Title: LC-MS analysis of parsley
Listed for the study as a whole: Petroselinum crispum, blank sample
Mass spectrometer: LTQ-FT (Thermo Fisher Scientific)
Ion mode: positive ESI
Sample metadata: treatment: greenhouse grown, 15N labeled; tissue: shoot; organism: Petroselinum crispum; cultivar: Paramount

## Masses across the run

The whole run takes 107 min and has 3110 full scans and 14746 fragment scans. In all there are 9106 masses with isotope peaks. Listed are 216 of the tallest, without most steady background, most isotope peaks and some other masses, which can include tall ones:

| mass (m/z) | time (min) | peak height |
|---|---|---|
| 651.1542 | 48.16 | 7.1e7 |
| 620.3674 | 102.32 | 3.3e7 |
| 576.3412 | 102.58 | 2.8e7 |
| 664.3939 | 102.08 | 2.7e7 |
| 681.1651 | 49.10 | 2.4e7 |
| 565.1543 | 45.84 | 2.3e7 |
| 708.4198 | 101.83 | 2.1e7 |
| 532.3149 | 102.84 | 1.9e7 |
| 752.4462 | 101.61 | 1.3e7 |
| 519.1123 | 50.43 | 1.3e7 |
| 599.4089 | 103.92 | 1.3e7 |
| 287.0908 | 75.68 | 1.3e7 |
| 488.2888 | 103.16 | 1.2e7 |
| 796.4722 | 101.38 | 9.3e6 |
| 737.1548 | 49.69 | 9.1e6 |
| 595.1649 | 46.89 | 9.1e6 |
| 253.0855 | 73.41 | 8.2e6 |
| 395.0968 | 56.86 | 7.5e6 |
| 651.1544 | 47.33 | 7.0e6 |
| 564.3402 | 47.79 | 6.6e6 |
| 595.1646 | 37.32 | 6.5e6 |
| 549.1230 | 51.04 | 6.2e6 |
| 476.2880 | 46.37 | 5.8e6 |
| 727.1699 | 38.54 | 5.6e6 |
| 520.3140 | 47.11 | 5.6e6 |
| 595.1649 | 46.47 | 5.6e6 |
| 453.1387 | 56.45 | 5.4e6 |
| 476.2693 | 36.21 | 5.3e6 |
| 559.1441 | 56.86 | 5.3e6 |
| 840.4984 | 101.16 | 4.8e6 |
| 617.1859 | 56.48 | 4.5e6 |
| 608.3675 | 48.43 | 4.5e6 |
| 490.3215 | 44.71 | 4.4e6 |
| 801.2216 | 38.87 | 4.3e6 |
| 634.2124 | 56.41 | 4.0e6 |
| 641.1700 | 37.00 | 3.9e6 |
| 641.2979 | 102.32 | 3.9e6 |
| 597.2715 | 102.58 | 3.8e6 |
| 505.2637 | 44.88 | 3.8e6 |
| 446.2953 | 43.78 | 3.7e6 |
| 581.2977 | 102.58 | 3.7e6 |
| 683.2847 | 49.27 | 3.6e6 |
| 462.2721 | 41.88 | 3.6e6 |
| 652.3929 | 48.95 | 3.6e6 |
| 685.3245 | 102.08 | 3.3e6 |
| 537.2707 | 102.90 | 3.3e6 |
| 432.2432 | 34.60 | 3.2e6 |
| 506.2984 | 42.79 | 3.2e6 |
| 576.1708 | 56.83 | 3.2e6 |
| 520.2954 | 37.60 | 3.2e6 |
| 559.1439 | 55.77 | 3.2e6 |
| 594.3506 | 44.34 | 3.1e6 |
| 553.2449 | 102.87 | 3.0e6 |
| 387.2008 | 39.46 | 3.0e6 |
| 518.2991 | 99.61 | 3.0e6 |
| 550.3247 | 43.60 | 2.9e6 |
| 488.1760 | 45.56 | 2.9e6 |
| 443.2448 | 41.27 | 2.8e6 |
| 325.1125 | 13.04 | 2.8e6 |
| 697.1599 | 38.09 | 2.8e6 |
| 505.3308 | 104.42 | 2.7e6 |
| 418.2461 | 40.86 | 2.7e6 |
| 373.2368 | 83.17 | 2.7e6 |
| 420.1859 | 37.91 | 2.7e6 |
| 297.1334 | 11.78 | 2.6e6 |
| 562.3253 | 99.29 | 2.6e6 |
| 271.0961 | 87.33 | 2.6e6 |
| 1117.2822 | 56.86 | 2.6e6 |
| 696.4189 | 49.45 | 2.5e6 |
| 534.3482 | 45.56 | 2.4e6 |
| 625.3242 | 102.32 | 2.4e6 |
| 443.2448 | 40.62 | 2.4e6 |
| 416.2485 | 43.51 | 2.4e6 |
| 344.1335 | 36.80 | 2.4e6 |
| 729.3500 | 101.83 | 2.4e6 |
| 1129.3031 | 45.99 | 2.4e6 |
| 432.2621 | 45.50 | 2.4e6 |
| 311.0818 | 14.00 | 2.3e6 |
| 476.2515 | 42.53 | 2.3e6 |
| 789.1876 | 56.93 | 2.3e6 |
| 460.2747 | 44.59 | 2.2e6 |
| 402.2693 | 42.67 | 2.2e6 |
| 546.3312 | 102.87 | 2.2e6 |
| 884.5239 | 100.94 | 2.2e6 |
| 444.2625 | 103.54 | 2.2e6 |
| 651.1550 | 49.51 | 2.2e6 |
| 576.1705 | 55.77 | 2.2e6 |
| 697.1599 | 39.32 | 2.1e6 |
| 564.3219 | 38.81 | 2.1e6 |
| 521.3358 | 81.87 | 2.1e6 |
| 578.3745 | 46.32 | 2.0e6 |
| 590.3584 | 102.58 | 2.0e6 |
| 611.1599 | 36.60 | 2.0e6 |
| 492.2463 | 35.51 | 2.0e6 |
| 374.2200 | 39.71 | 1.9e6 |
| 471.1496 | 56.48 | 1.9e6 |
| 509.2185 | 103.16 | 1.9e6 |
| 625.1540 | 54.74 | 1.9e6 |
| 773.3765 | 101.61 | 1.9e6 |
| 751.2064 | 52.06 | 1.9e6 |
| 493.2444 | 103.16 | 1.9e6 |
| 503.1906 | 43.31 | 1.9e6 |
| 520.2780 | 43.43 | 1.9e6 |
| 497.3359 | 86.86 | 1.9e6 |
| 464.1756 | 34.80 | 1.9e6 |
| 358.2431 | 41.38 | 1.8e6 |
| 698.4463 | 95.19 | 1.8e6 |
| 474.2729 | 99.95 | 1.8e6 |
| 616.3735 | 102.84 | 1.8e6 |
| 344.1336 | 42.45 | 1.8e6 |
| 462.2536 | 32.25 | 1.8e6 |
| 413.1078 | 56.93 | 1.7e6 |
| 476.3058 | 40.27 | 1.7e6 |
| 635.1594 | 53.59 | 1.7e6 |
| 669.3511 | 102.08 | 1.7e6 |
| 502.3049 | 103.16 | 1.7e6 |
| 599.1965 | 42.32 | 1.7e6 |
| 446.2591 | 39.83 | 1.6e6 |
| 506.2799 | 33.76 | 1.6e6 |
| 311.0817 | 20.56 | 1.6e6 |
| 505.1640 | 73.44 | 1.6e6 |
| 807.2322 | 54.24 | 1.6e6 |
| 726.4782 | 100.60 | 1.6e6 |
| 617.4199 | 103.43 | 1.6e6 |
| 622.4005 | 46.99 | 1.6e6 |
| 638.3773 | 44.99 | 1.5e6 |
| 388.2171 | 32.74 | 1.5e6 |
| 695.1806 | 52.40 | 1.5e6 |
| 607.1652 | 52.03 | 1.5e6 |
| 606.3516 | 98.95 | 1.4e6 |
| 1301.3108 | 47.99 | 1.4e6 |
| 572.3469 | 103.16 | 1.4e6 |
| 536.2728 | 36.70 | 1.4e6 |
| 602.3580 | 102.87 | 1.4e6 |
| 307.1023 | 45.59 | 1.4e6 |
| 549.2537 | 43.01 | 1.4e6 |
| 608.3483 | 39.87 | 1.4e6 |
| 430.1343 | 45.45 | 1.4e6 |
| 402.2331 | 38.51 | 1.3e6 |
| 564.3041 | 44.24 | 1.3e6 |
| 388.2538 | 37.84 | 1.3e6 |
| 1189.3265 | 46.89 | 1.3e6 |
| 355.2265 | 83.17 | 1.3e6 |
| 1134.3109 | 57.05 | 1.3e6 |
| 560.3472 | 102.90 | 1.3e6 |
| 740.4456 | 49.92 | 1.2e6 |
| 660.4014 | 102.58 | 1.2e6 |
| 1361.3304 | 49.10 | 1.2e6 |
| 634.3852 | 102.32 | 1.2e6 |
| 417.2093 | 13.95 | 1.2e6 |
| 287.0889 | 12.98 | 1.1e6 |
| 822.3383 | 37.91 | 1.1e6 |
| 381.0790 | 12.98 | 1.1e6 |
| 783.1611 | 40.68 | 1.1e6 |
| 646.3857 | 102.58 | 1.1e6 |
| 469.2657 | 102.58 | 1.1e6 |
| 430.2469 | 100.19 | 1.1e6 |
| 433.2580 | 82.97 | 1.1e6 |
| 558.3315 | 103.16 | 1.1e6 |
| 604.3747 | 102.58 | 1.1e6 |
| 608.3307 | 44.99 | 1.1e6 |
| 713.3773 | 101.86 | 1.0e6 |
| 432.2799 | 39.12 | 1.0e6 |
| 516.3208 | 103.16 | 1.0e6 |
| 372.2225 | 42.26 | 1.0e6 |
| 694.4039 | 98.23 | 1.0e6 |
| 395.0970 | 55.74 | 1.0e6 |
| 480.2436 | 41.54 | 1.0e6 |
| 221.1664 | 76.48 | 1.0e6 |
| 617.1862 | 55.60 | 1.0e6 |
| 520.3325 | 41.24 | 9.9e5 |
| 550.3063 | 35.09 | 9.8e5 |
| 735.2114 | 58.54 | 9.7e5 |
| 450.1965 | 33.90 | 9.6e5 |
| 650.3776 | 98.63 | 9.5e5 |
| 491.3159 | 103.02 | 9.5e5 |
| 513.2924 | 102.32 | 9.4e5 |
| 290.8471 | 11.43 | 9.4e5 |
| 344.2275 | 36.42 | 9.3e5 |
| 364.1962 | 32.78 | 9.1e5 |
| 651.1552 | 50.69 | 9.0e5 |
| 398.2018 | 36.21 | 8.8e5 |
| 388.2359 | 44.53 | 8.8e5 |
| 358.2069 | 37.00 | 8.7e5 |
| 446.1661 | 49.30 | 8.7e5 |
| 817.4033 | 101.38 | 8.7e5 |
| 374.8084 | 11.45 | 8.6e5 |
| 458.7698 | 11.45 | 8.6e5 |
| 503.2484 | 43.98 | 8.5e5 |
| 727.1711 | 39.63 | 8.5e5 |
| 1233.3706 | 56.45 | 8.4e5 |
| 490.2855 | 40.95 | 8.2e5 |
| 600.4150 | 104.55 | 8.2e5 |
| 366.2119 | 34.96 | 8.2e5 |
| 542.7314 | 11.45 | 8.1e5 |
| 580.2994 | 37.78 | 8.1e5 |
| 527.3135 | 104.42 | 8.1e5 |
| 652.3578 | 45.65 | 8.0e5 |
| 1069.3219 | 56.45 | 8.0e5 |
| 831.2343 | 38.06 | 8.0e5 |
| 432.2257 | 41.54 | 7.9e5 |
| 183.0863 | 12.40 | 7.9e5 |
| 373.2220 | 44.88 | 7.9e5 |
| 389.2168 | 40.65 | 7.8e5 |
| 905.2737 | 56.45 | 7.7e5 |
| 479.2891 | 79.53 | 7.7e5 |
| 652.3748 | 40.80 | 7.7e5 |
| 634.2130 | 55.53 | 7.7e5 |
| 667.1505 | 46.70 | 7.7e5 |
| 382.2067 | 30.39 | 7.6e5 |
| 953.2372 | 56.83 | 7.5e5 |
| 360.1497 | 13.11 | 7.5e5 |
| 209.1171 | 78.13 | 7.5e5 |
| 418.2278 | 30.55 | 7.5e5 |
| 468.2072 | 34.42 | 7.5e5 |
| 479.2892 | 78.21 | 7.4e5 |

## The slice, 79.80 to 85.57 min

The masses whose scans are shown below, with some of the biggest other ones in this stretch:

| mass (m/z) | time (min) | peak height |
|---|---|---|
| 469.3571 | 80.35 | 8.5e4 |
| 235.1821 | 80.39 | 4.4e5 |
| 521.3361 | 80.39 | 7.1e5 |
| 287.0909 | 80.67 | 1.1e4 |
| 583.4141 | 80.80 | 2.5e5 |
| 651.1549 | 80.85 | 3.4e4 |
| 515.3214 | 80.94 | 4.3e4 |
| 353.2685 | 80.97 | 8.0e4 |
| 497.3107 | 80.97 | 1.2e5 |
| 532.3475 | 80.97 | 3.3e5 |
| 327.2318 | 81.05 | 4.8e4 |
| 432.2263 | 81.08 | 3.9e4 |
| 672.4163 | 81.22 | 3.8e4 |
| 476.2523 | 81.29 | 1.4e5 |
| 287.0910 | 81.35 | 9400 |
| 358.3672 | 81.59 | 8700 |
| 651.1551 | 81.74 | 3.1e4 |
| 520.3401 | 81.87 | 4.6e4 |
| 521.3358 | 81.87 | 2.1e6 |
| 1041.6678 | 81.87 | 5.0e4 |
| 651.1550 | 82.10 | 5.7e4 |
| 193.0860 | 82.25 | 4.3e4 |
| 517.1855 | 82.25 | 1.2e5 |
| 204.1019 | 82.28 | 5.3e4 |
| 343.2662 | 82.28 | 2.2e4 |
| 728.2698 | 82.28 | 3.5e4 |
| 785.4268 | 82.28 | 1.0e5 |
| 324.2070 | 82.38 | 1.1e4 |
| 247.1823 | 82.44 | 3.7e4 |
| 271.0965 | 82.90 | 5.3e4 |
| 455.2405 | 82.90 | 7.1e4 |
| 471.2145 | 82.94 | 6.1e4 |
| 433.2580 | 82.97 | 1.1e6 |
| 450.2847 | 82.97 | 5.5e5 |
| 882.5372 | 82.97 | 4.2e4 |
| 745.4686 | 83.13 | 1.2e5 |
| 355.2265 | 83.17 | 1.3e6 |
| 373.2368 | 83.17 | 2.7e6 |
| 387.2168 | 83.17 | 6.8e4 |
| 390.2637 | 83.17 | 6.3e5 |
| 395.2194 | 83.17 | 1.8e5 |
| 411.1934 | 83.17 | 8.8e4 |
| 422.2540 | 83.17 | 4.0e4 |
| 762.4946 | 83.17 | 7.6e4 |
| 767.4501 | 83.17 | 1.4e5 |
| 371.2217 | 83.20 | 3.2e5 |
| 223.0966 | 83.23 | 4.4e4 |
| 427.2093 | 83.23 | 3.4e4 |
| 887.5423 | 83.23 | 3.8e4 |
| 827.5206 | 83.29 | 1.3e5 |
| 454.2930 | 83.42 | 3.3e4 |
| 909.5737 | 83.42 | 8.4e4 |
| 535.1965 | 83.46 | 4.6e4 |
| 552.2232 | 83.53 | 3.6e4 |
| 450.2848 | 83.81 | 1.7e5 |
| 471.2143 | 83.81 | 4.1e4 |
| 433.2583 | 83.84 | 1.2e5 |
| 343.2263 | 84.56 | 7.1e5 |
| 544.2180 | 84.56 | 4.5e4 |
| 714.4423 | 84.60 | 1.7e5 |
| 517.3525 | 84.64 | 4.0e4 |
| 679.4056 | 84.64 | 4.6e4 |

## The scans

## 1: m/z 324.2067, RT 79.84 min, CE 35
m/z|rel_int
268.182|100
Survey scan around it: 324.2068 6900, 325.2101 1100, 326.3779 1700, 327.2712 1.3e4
Tentative composition C20H26N3O+.
Peak formulas, by exact mass: 268.182 C19H24O+•

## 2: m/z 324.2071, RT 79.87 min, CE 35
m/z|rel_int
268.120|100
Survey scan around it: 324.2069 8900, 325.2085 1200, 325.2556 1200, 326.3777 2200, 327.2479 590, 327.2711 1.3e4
Tentative composition C20H26N3O+. This scan alone may not settle the call. Some main peaks are unassigned, so the spectrum may be mixed.

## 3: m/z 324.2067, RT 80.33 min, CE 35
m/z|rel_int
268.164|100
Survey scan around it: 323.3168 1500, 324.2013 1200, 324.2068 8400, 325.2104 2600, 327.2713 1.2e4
Tentative composition C20H26N3O+. This scan alone may not settle the call. Some main peaks are unassigned, so the spectrum may be mixed.

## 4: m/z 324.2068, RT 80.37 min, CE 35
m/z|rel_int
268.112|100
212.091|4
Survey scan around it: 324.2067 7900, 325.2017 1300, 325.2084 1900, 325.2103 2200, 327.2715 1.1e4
Tentative composition C20H26N3O+. This scan alone may not settle the call. Some main peaks are unassigned, so the spectrum may be mixed.

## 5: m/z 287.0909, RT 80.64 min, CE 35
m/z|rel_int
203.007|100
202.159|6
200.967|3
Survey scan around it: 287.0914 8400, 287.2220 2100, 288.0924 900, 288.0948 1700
Tentative composition C16H15O5+. This scan alone may not settle the call. Some main peaks are unassigned, so the spectrum may be mixed.

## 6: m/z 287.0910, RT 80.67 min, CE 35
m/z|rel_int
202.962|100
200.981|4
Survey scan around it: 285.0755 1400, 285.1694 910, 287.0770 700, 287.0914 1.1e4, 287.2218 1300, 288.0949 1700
Tentative composition C16H15O5+. This scan alone may not settle the call. Some main peaks are unassigned, so the spectrum may be mixed.

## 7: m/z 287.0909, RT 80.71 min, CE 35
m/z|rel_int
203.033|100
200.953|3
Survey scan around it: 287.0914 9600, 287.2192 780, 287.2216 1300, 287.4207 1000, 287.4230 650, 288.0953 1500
Tentative composition C16H15O5+. Class: Coumarins and derivatives.
Peak formulas, by exact mass: 203.033 C11H7O4+ (C5H8O lost)
Ranked candidates for C16H14O5 [M+H]+: 26% Oxypeucedanin, CC1(C)OC1COc1c2ccoc2cc2oc(=O)ccc12; 5% Pabulenol, C=C(C)C(O)COc1c2ccoc2cc2oc(=O)ccc12; 69% not listed

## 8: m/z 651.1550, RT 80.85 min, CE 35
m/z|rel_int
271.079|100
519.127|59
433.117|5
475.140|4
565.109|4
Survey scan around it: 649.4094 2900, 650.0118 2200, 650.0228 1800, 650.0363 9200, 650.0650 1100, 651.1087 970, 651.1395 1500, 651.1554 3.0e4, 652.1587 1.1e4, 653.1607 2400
Tentative formulas, best first: C21H37N2O17P2+ 0.10.

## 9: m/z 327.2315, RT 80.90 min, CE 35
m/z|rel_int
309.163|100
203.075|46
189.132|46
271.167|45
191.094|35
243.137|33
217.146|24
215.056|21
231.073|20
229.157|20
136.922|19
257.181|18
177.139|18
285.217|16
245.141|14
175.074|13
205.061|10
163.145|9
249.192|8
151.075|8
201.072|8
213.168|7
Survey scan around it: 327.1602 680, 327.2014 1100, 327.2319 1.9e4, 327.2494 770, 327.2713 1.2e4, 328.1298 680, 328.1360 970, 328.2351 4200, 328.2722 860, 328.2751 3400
Tentative composition C22H31O2+. This scan alone may not settle the call. Some main peaks are unassigned, so the spectrum may be mixed.

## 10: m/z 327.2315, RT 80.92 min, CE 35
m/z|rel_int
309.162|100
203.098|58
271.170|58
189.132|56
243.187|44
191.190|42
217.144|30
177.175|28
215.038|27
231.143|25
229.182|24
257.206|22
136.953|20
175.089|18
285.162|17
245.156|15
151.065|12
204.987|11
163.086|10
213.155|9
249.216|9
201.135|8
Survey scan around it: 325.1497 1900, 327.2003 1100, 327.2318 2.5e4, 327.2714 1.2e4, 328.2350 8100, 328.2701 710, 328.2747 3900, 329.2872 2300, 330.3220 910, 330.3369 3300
Tentative composition C22H31O2+. This scan alone may not settle the call. Some main peaks are unassigned, so the spectrum may be mixed.

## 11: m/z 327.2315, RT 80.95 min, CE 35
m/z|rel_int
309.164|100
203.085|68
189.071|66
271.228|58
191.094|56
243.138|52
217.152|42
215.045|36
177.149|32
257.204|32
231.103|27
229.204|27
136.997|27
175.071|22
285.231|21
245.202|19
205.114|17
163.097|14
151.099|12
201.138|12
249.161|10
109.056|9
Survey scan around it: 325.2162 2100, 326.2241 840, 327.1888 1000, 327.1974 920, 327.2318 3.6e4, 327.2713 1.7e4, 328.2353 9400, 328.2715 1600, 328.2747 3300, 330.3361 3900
Tentative composition C22H31O2+. This scan alone may not settle the call. Some main peaks are unassigned, so the spectrum may be mixed.

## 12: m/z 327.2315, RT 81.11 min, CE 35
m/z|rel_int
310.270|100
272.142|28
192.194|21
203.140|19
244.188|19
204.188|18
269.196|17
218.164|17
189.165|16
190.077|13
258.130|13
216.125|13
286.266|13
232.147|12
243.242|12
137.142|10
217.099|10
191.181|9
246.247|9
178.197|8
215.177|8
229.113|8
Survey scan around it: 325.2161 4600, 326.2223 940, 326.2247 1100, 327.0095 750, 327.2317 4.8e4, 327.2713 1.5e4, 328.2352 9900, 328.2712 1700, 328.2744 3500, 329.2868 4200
Tentative composition C22H31O2+. This scan alone may not settle the call. Some main peaks are unassigned, so the spectrum may be mixed.

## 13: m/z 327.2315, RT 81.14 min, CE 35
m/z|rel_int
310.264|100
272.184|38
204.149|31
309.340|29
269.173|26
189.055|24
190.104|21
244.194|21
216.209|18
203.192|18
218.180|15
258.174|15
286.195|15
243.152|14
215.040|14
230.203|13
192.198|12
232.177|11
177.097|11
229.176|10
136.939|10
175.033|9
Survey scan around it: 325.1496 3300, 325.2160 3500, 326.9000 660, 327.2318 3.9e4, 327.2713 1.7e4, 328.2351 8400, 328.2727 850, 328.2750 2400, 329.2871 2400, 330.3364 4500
Tentative composition C22H31O2+. This scan alone may not settle the call. Some main peaks are unassigned, so the spectrum may be mixed.

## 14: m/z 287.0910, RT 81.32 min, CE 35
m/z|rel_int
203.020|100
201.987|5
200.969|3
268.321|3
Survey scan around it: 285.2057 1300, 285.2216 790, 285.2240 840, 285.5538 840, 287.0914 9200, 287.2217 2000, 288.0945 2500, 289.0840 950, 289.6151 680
Composition C16H15O5+; not identified further. This scan alone may not settle the call. Some main peaks are unassigned, so the spectrum may be mixed.

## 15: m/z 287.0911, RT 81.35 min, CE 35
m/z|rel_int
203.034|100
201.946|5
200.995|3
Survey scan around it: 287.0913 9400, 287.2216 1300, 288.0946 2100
Composition C16H15O5+; not identified further. Class: Coumarins and derivatives.
Peak formulas, by exact mass: 203.034 C11H7O4+ (C5H8O lost)
Ranked candidates for C16H14O5 [M+H]+: 29% Oxypeucedanin, CC1(C)OC1COc1c2ccoc2cc2oc(=O)ccc12; 5% Pabulenol, C=C(C)C(O)COc1c2ccoc2cc2oc(=O)ccc12; 66% not listed

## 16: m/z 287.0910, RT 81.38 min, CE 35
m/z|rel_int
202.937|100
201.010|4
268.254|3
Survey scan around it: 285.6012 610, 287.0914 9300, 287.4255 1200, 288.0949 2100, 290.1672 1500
Composition C16H15O5+; not identified further. This scan alone may not settle the call. Some main peaks are unassigned, so the spectrum may be mixed.

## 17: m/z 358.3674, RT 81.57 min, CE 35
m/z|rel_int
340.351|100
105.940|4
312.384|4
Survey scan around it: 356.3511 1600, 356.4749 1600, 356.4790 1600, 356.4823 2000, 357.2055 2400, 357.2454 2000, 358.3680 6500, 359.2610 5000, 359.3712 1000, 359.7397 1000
Tentative composition C22H48NO2+. Some main peaks are unassigned, so the spectrum may be mixed.

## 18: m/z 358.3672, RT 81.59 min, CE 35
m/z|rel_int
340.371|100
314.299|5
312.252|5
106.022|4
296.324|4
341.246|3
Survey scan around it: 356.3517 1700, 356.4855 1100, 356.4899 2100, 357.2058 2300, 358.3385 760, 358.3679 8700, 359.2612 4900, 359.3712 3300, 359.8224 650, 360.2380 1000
Tentative composition C22H48NO2+. Some main peaks are unassigned, so the spectrum may be mixed.

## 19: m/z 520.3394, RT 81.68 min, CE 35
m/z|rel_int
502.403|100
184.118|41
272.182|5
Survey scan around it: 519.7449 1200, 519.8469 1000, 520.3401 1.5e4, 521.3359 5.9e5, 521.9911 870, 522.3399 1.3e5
Tentative composition C26H51NO7P+. This scan alone may not settle the call. Some main peaks are unassigned, so the spectrum may be mixed.

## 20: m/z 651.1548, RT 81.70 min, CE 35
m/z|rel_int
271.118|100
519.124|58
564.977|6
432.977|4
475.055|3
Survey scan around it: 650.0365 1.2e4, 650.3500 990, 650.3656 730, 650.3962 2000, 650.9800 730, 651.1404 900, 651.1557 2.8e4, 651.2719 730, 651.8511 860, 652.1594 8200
Tentative formulas, best first: C23H32N4O16P+ 0.09.

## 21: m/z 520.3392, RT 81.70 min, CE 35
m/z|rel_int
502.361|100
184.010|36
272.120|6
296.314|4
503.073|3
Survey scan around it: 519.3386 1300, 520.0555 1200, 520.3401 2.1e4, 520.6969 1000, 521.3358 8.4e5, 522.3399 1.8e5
Tentative composition C26H51NO7P+. This scan alone may not settle the call. Some main peaks are unassigned, so the spectrum may be mixed.

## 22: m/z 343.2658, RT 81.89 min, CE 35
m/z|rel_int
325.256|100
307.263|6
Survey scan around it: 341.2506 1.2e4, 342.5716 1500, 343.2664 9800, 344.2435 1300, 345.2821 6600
Tentative composition C20H39O2S+.
Peak formulas, by exact mass: 325.256 C20H37OS+ (H2O lost); 307.263 C20H35O2+

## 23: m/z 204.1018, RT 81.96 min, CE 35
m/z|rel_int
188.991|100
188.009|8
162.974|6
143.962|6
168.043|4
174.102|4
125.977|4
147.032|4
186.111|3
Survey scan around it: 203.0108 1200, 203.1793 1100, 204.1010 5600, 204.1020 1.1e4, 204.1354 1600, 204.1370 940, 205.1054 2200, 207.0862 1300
Composition C12H14NO2+; not identified further. This scan alone may not settle the call. Some main peaks are unassigned, so the spectrum may be mixed.

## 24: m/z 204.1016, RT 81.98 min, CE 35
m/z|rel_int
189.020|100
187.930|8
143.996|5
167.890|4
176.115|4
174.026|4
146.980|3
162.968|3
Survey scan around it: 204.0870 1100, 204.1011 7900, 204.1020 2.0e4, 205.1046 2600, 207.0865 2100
Composition C12H14NO2+; not identified further. This scan alone may not settle the call. Some main peaks are unassigned, so the spectrum may be mixed.

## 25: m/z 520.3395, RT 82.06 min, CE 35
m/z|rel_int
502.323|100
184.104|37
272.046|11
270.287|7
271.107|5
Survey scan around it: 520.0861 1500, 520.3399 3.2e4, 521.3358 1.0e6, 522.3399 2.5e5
Tentative composition C26H51NO7P+. This scan alone may not settle the call.

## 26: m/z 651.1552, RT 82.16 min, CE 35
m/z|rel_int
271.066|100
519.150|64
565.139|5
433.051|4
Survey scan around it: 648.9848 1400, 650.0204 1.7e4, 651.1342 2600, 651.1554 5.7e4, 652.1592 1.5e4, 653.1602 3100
Formula only (level 4): C29H30O17, [M+H]+.
Peak formulas, by exact mass: 519.150 C25H27O12+; 271.066 C8H15O10+

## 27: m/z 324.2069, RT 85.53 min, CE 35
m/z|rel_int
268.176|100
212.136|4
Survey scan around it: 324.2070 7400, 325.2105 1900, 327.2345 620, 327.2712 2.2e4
Composition C20H26N3O+; not identified further. This scan alone may not settle the call. Some main peaks are unassigned, so the spectrum may be mixed.

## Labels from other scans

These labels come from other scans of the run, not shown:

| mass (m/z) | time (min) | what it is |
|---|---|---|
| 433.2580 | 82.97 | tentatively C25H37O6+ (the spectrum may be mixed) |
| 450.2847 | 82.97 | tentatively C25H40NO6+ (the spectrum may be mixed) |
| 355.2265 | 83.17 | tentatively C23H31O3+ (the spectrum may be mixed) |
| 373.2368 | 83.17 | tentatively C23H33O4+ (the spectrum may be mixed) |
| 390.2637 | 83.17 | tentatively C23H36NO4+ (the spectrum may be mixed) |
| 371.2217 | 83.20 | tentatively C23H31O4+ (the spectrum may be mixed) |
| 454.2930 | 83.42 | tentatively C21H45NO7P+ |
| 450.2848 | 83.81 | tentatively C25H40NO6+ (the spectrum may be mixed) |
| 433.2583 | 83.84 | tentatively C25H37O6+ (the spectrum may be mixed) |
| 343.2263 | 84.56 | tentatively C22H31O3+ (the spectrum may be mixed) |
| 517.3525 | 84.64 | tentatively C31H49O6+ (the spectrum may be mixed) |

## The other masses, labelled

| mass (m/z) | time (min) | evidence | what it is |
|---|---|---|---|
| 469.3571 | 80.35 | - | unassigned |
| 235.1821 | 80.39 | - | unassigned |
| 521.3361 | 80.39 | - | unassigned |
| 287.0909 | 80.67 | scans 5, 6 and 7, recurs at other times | tentatively C16H15O5+ (the spectrum may be mixed) (perhaps background, or a peak's tail) |
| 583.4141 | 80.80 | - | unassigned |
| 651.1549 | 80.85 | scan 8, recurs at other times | unassigned (perhaps background, or a peak's tail) |
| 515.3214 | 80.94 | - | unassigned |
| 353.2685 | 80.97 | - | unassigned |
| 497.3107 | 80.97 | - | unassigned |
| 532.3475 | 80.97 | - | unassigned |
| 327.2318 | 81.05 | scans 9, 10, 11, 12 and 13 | tentatively C22H31O2+ (the spectrum may be mixed) |
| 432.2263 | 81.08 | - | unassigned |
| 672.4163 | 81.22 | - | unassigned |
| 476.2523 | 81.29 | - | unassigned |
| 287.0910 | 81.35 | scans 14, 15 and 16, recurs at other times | probably C16H15O5+ (the spectrum may be mixed) (perhaps background, or a peak's tail) |
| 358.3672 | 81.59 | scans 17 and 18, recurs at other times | tentatively C22H48NO2+ (the spectrum may be mixed) (perhaps background, or a peak's tail) |
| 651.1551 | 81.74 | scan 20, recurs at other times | unassigned (perhaps background, or a peak's tail) |
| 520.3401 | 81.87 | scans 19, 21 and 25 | tentatively C26H51NO7P+ (the spectrum may be mixed) |
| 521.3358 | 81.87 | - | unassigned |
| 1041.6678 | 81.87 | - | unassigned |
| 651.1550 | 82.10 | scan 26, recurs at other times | probably C29H30O17 [M+H]+ (perhaps background, or a peak's tail) |
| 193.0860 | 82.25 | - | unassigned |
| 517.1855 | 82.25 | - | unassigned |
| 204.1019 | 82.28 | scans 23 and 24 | probably C12H14NO2+ (the spectrum may be mixed) |
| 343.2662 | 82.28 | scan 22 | tentatively C20H39O2S+ |
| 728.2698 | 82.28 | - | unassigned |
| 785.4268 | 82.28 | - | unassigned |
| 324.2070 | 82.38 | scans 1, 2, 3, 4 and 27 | tentatively C20H26N3O+ |
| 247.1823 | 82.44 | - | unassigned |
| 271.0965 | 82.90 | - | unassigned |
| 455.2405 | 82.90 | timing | probably [M+Na]+ of the molecule that gives 433.2580 (tentatively C25H36O6) |
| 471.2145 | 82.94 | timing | probably [M+K]+ of the molecule that gives 433.2580 (tentatively C25H36O6) |
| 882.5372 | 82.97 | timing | probably [2M+NH4]+ of the molecule that gives 433.2580 (tentatively C25H36O6) |
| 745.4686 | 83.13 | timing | probably [2M+H]+ of the molecule that gives 373.2368 (tentatively C23H32O4) |
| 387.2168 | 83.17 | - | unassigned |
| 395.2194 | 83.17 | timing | probably [M+Na]+ of the molecule that gives 373.2368 (tentatively C23H32O4) |
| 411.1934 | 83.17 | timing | probably [M+K]+ of the molecule that gives 373.2368 (tentatively C23H32O4) |
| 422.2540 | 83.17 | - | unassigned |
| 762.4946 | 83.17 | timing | probably [2M+NH4]+ of the molecule that gives 373.2368 (tentatively C23H32O4) |
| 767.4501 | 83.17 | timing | probably [2M+Na]+ of the molecule that gives 373.2368 (tentatively C23H32O4) |
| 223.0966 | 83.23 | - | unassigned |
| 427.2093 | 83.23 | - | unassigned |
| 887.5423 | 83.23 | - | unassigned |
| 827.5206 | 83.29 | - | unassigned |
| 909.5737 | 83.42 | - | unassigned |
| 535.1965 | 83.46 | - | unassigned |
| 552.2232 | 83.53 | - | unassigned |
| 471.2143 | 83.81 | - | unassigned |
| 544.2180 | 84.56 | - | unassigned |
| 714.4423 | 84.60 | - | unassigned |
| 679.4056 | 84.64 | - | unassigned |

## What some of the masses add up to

- At 82.97 min, 4 masses probably come from one molecule, C25H36O6: 433.2580 [M+H]+, 455.2405 [M+Na]+, 471.2145 [M+K]+ and 882.5372 [2M+NH4]+.
- At 83.17 min, 6 masses probably come from one molecule, C23H32O4: 373.2368 [M+H]+, 395.2194 [M+Na]+, 411.1934 [M+K]+, 745.4686 [2M+H]+, 767.4501 [2M+Na]+ and 762.4946 [2M+NH4]+.